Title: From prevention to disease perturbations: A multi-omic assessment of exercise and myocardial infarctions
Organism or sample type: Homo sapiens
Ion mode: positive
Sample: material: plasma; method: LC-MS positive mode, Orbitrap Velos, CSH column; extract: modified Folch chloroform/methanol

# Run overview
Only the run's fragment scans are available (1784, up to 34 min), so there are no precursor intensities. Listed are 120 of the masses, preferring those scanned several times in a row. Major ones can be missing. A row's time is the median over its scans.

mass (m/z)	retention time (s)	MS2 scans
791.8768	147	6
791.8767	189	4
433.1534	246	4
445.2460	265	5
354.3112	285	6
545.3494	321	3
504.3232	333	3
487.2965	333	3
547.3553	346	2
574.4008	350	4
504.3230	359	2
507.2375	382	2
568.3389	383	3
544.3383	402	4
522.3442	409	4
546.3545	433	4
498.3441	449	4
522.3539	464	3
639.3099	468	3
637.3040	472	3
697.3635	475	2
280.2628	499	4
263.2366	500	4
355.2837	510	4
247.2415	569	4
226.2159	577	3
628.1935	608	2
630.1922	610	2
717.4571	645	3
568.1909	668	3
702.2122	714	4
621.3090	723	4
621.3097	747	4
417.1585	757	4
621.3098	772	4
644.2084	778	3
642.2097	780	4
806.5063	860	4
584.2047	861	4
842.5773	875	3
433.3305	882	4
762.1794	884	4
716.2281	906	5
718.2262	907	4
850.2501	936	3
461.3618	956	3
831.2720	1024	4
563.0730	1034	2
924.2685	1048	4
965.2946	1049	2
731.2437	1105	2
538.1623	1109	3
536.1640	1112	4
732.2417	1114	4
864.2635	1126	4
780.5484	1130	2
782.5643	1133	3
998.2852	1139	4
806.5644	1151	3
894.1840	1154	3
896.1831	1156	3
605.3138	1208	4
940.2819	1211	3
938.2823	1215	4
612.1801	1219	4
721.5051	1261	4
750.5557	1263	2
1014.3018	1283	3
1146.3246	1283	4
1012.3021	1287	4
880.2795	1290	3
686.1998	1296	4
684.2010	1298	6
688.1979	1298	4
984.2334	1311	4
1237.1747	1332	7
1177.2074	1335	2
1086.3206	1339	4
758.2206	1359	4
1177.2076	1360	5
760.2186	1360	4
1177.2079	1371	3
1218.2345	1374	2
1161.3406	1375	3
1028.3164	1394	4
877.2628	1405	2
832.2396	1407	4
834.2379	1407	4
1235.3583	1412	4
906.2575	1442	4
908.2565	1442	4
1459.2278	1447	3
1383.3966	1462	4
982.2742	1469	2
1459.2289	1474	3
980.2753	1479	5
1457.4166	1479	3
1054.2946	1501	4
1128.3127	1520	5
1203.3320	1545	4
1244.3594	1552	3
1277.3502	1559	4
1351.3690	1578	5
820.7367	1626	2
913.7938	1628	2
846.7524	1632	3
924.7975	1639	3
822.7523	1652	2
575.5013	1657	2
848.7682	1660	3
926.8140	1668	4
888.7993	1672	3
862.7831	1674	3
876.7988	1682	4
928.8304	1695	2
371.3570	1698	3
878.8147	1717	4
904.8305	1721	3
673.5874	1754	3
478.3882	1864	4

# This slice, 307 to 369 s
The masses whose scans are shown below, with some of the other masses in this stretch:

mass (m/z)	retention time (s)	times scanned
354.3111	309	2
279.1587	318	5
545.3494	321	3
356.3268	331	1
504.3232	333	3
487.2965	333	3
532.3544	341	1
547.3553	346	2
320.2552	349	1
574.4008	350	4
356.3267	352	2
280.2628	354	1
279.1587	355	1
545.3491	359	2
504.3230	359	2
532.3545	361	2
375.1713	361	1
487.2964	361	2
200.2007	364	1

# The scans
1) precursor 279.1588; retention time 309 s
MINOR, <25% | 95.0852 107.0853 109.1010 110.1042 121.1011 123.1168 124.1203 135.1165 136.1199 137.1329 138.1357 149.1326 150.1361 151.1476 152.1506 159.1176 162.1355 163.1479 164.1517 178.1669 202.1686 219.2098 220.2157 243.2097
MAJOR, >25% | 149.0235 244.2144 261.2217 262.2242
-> Ion C16H23O4+, likely [M+H]+ of C16H22O4; structure open.

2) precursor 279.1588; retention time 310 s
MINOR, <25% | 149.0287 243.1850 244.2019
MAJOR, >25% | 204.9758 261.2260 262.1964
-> The ion is C16H23O4+. This scan alone may not settle the call. Some main peaks are unassigned, so the spectrum may be mixed.

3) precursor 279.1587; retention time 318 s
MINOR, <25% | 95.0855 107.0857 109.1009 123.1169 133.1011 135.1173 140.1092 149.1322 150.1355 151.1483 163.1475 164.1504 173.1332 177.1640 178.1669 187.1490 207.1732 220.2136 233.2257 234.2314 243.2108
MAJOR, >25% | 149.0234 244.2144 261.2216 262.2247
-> Ion C16H23O4+, likely [M+H]+ of C16H22O4; structure open.

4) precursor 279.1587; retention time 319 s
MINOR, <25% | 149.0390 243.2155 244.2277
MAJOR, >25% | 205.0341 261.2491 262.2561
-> The ion is C16H23O4+. This scan alone may not settle the call. Some main peaks are unassigned, so the spectrum may be mixed.

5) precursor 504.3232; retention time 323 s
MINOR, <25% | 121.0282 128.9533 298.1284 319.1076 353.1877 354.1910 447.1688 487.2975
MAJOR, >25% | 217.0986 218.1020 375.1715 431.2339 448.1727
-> Tentative composition C29H47NO4P+. Another ion of the same compound would help confirm this. Confidence 0.84.
Peaks: 217.0986 = C10H18O3P+; 319.1076 = C17H20O4P+; 353.1877 = C19H30O4P+; 375.1715 = C21H28O4P+; 431.2339 = C25H36O4P+ (loss of C4H11N); 487.2975 = C29H44O4P+ (loss of NH3)

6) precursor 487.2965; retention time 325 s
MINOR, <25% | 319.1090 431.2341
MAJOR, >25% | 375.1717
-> Tentatively CC(C)(C)c1cc2c(c(C(C)(C)C)c1)OP(=O)(O)Oc1c(cc(C(C)(C)C)cc1C(C)(C)C)C2 (C29H43O4P, [M+H]+). Confidence 0.54. Likely class: Organic phosphoric acids and derivatives.
Chance of each structure for C29H43O4P [M+H]+: 0.54 CC(C)(C)c1cc2c(c(C(C)(C)C)c1)OP(=O)(O)Oc1c(cc(C(C)(C)C)cc1C(C)(C)C)C2; 0.04 CC(C)(C)c1ccc2c(C(C)(C)C)c1Cc1c(C(C)(C)C)ccc(c1C(C)(C)C)OP(=O)(O)O2; 0.04 COP1(=O)Oc2c(cc(C(C)(C)C)cc2C(C)(C)C)-c2cc(C(C)(C)C)cc(C(C)(C)C)c2O1; 0.04 CC(C)(C)c1cc2c(c(C(C)(C)C)c1)Cc1c(cc(C(C)(C)C)cc1C(C)(C)C)OP(=O)(O)O2; 0.34 not listed
Peaks: 319.1090 = C17H20O4P+; 375.1717 = C21H28O4P+; 431.2341 = C25H36O4P+ (loss of C4H8)

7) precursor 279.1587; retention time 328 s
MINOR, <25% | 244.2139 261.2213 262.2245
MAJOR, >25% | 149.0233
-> Ion C16H23O4+, likely [M+H]+ of C16H22O4; structure open. Confidence 0.97. Likely class: Benzene and substituted derivatives.
Peaks: 149.0233 = C8H5O3+

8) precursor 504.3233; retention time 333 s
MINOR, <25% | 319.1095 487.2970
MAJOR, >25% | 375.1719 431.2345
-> Elutes with scan 6, and the two masses fit one molecule, C29H43O4P, as [M+H]+ there and [M+NH4]+ here. That would make the ion C29H47NO4P+.
Chance of each structure for C29H43O4P [M+NH4]+: 0.47 CC(C)(C)c1cc2c(c(C(C)(C)C)c1)OP(=O)(O)Oc1c(cc(C(C)(C)C)cc1C(C)(C)C)C2; 0.53 not listed
Peaks: 319.1095 = C17H20O4P+; 375.1719 = C21H28O4P+; 431.2345 = C25H36O4P+ (loss of C4H11N); 487.2970 = C29H44O4P+ (loss of NH3)

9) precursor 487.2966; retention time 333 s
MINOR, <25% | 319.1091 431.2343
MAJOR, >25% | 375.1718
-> Tentatively CC(C)(C)c1cc2c(c(C(C)(C)C)c1)OP(=O)(O)Oc1c(cc(C(C)(C)C)cc1C(C)(C)C)C2 (C29H43O4P, [M+H]+). Confidence 0.54. Likely class: Organic phosphoric acids and derivatives.
Chance of each structure for C29H43O4P [M+H]+: 0.54 CC(C)(C)c1cc2c(c(C(C)(C)C)c1)OP(=O)(O)Oc1c(cc(C(C)(C)C)cc1C(C)(C)C)C2; 0.04 CC(C)(C)c1ccc2c(C(C)(C)C)c1Cc1c(C(C)(C)C)ccc(c1C(C)(C)C)OP(=O)(O)O2; 0.04 COP1(=O)Oc2c(cc(C(C)(C)C)cc2C(C)(C)C)-c2cc(C(C)(C)C)cc(C(C)(C)C)c2O1; 0.04 CC(C)(C)c1cc2c(c(C(C)(C)C)c1)Cc1c(cc(C(C)(C)C)cc1C(C)(C)C)OP(=O)(O)O2; 0.34 not listed
Peaks: 319.1091 = C17H20O4P+; 375.1718 = C21H28O4P+; 431.2343 = C25H36O4P+ (loss of C4H8)

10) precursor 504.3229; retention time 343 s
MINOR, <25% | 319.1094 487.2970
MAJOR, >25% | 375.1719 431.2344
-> This mass peaks at the same time as that of scan 6, and together they fit one molecule, C29H43O4P, as [M+H]+ there and [M+NH4]+ here. The ion is then C29H47NO4P+.
Chance of each structure for C29H43O4P [M+NH4]+: 0.47 CC(C)(C)c1cc2c(c(C(C)(C)C)c1)OP(=O)(O)Oc1c(cc(C(C)(C)C)cc1C(C)(C)C)C2; 0.53 not listed
Peaks: 319.1094 = C17H20O4P+; 375.1719 = C21H28O4P+; 431.2344 = C25H36O4P+ (loss of C4H11N); 487.2970 = C29H44O4P+ (loss of NH3)

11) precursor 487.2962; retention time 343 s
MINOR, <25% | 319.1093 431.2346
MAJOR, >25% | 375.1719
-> Tentatively CC(C)(C)c1cc2c(c(C(C)(C)C)c1)OP(=O)(O)Oc1c(cc(C(C)(C)C)cc1C(C)(C)C)C2 (C29H43O4P, [M+H]+). Confidence 0.54. Likely class: Organic phosphoric acids and derivatives.
Chance of each structure for C29H43O4P [M+H]+: 0.54 CC(C)(C)c1cc2c(c(C(C)(C)C)c1)OP(=O)(O)Oc1c(cc(C(C)(C)C)cc1C(C)(C)C)C2; 0.04 CC(C)(C)c1ccc2c(C(C)(C)C)c1Cc1c(C(C)(C)C)ccc(c1C(C)(C)C)OP(=O)(O)O2; 0.04 COP1(=O)Oc2c(cc(C(C)(C)C)cc2C(C)(C)C)-c2cc(C(C)(C)C)cc(C(C)(C)C)c2O1; 0.04 CC(C)(C)c1cc2c(c(C(C)(C)C)c1)Cc1c(cc(C(C)(C)C)cc1C(C)(C)C)OP(=O)(O)O2; 0.34 not listed
Peaks: 319.1093 = C17H20O4P+; 375.1719 = C21H28O4P+; 431.2346 = C25H36O4P+ (loss of C4H8)

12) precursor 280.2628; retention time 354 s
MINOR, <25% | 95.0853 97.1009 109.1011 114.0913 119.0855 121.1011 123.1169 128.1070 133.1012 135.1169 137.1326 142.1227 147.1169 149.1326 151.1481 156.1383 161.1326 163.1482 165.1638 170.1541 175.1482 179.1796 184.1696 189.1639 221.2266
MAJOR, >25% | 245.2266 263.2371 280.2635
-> A weak lead: FA 18:2 amide, C18H33NO, [M+H]+. Confidence 0.55.
Peaks: 95.0853 = C7H11+; 97.1009 = C7H13+; 109.1011 = C8H13+; 114.0913 = C6H12NO+; 119.0855 = C9H11+; 121.1011 = C9H13+; 123.1169 = C9H15+; 128.1070 = C7H14NO+; 133.1012 = C10H13+; 135.1169 = C10H15+; 137.1326 = C10H17+; 142.1227 = C8H16NO+; 147.1169 = C11H15+; 149.1326 = C11H17+; 151.1481 = C11H19+; 156.1383 = C9H18NO+; 163.1482 = C12H19+; 165.1638 = C12H21+; 170.1541 = C10H20NO+; 179.1796 = C13H23+; 184.1696 = C11H22NO+ (loss of C7H12); 221.2266 = C16H29+ (loss of C2H5NO); 245.2266 = C18H29+ (loss of H2O + NH3); 263.2371 = C18H31O+ (loss of NH3); 280.2635 = precursor

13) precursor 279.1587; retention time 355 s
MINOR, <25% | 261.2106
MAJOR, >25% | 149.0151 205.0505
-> Tentative composition C16H23O4+. This scan alone may not settle the call. Some main peaks are unassigned, so the spectrum may be mixed.

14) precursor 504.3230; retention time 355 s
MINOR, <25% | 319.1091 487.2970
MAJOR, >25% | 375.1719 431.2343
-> Tentative composition C29H47NO4P+. Confidence 0.59.
Chance of each structure for C29H43O4P [M+NH4]+: 0.47 CC(C)(C)c1cc2c(c(C(C)(C)C)c1)OP(=O)(O)Oc1c(cc(C(C)(C)C)cc1C(C)(C)C)C2; 0.53 not listed
Peaks: 319.1091 = C17H20O4P+; 375.1719 = C21H28O4P+; 431.2343 = C25H36O4P+ (loss of C4H11N); 487.2970 = C29H44O4P+ (loss of NH3)

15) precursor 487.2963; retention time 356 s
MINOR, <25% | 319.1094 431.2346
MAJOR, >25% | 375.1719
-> Tentatively CC(C)(C)c1cc2c(c(C(C)(C)C)c1)OP(=O)(O)Oc1c(cc(C(C)(C)C)cc1C(C)(C)C)C2 (C29H43O4P, [M+H]+). Confidence 0.54. Likely class: Organic phosphoric acids and derivatives.
Chance of each structure for C29H43O4P [M+H]+: 0.54 CC(C)(C)c1cc2c(c(C(C)(C)C)c1)OP(=O)(O)Oc1c(cc(C(C)(C)C)cc1C(C)(C)C)C2; 0.04 CC(C)(C)c1ccc2c(C(C)(C)C)c1Cc1c(C(C)(C)C)ccc(c1C(C)(C)C)OP(=O)(O)O2; 0.04 COP1(=O)Oc2c(cc(C(C)(C)C)cc2C(C)(C)C)-c2cc(C(C)(C)C)cc(C(C)(C)C)c2O1; 0.04 CC(C)(C)c1cc2c(c(C(C)(C)C)c1)Cc1c(cc(C(C)(C)C)cc1C(C)(C)C)OP(=O)(O)O2; 0.34 not listed
Peaks: 319.1094 = C17H20O4P+; 375.1719 = C21H28O4P+; 431.2346 = C25H36O4P+ (loss of C4H8)

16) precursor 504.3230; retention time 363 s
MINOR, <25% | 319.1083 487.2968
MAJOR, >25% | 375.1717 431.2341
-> Appears at about the same time as scan 15, and together they fit one molecule, C29H43O4P, as [M+H]+ there and [M+NH4]+ here. So this ion is probably C29H47NO4P+.
Chance of each structure for C29H43O4P [M+NH4]+: 0.47 CC(C)(C)c1cc2c(c(C(C)(C)C)c1)OP(=O)(O)Oc1c(cc(C(C)(C)C)cc1C(C)(C)C)C2; 0.53 not listed
Peaks: 319.1083 = C17H20O4P+; 375.1717 = C21H28O4P+; 431.2341 = C25H36O4P+ (loss of C4H11N); 487.2968 = C29H44O4P+ (loss of NH3)

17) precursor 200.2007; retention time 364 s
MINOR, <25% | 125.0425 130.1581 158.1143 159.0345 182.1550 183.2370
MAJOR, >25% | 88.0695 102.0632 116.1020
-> Tentative composition C12H26NO+. Some main peaks are unassigned, so the spectrum may be mixed.

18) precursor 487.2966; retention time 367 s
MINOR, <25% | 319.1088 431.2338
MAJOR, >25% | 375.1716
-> Tentatively CC(C)(C)c1cc2c(c(C(C)(C)C)c1)OP(=O)(O)Oc1c(cc(C(C)(C)C)cc1C(C)(C)C)C2 (C29H43O4P, [M+H]+). Confidence 0.54. Likely class: Organic phosphoric acids and derivatives.
Chance of each structure for C29H43O4P [M+H]+: 0.54 CC(C)(C)c1cc2c(c(C(C)(C)C)c1)OP(=O)(O)Oc1c(cc(C(C)(C)C)cc1C(C)(C)C)C2; 0.04 CC(C)(C)c1ccc2c(C(C)(C)C)c1Cc1c(C(C)(C)C)ccc(c1C(C)(C)C)OP(=O)(O)O2; 0.04 COP1(=O)Oc2c(cc(C(C)(C)C)cc2C(C)(C)C)-c2cc(C(C)(C)C)cc(C(C)(C)C)c2O1; 0.04 CC(C)(C)c1cc2c(c(C(C)(C)C)c1)Cc1c(cc(C(C)(C)C)cc1C(C)(C)C)OP(=O)(O)O2; 0.34 not listed
Peaks: 319.1088 = C17H20O4P+; 375.1716 = C21H28O4P+; 431.2338 = C25H36O4P+ (loss of C4H8)

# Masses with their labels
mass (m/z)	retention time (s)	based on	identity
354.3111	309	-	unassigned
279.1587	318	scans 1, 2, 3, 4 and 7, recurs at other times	probably C16H22O4 [M+H]+ (perhaps background, or a peak's tail)
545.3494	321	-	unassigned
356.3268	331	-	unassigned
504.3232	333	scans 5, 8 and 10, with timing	probably [M+NH4]+ of the molecule that gives 487.2965 (C29H43O4P), usually a lab contaminant
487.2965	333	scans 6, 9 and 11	tentatively CC(C)(C)c1cc2c(c(C(C)(C)C)c1)OP(=O)(O)Oc1c(cc(C(C)(C)C)cc1C(C)(C)C)C2, C29H43O4P [M+H]+, usually a lab contaminant
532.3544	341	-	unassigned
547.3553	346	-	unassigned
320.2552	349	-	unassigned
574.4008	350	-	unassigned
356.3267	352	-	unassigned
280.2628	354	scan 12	tentatively FA 18:2 amide, C18H33NO [M+H]+, usually a lab contaminant
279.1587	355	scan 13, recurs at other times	tentatively C16H23O4+ (the spectrum may be mixed) (perhaps background, or a peak's tail)
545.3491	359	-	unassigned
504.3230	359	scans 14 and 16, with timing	probably [M+NH4]+ of the molecule that gives 487.2964 (C29H43O4P), usually a lab contaminant
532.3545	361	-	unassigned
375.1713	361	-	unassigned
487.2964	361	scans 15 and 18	tentatively CC(C)(C)c1cc2c(c(C(C)(C)C)c1)OP(=O)(O)Oc1c(cc(C(C)(C)C)cc1C(C)(C)C)C2, C29H43O4P [M+H]+, usually a lab contaminant
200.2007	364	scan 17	tentatively C12H26NO+ (the spectrum may be mixed)

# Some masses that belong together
- At 333 s, 2 masses probably come from one molecule, tentatively CC(C)(C)c1cc2c(c(C(C)(C)C)c1)OP(=O)(O)Oc1c(cc(C(C)(C)C)cc1C(C)(C)C)C2 (C29H43O4P), usually a lab contaminant: 487.2965 [M+H]+ and 504.3232 [M+NH4]+.
- At 361 s, 2 masses probably come from one molecule, tentatively CC(C)(C)c1cc2c(c(C(C)(C)C)c1)OP(=O)(O)Oc1c(cc(C(C)(C)C)cc1C(C)(C)C)C2 (C29H43O4P), usually a lab contaminant: 487.2964 [M+H]+ and 504.3230 [M+NH4]+.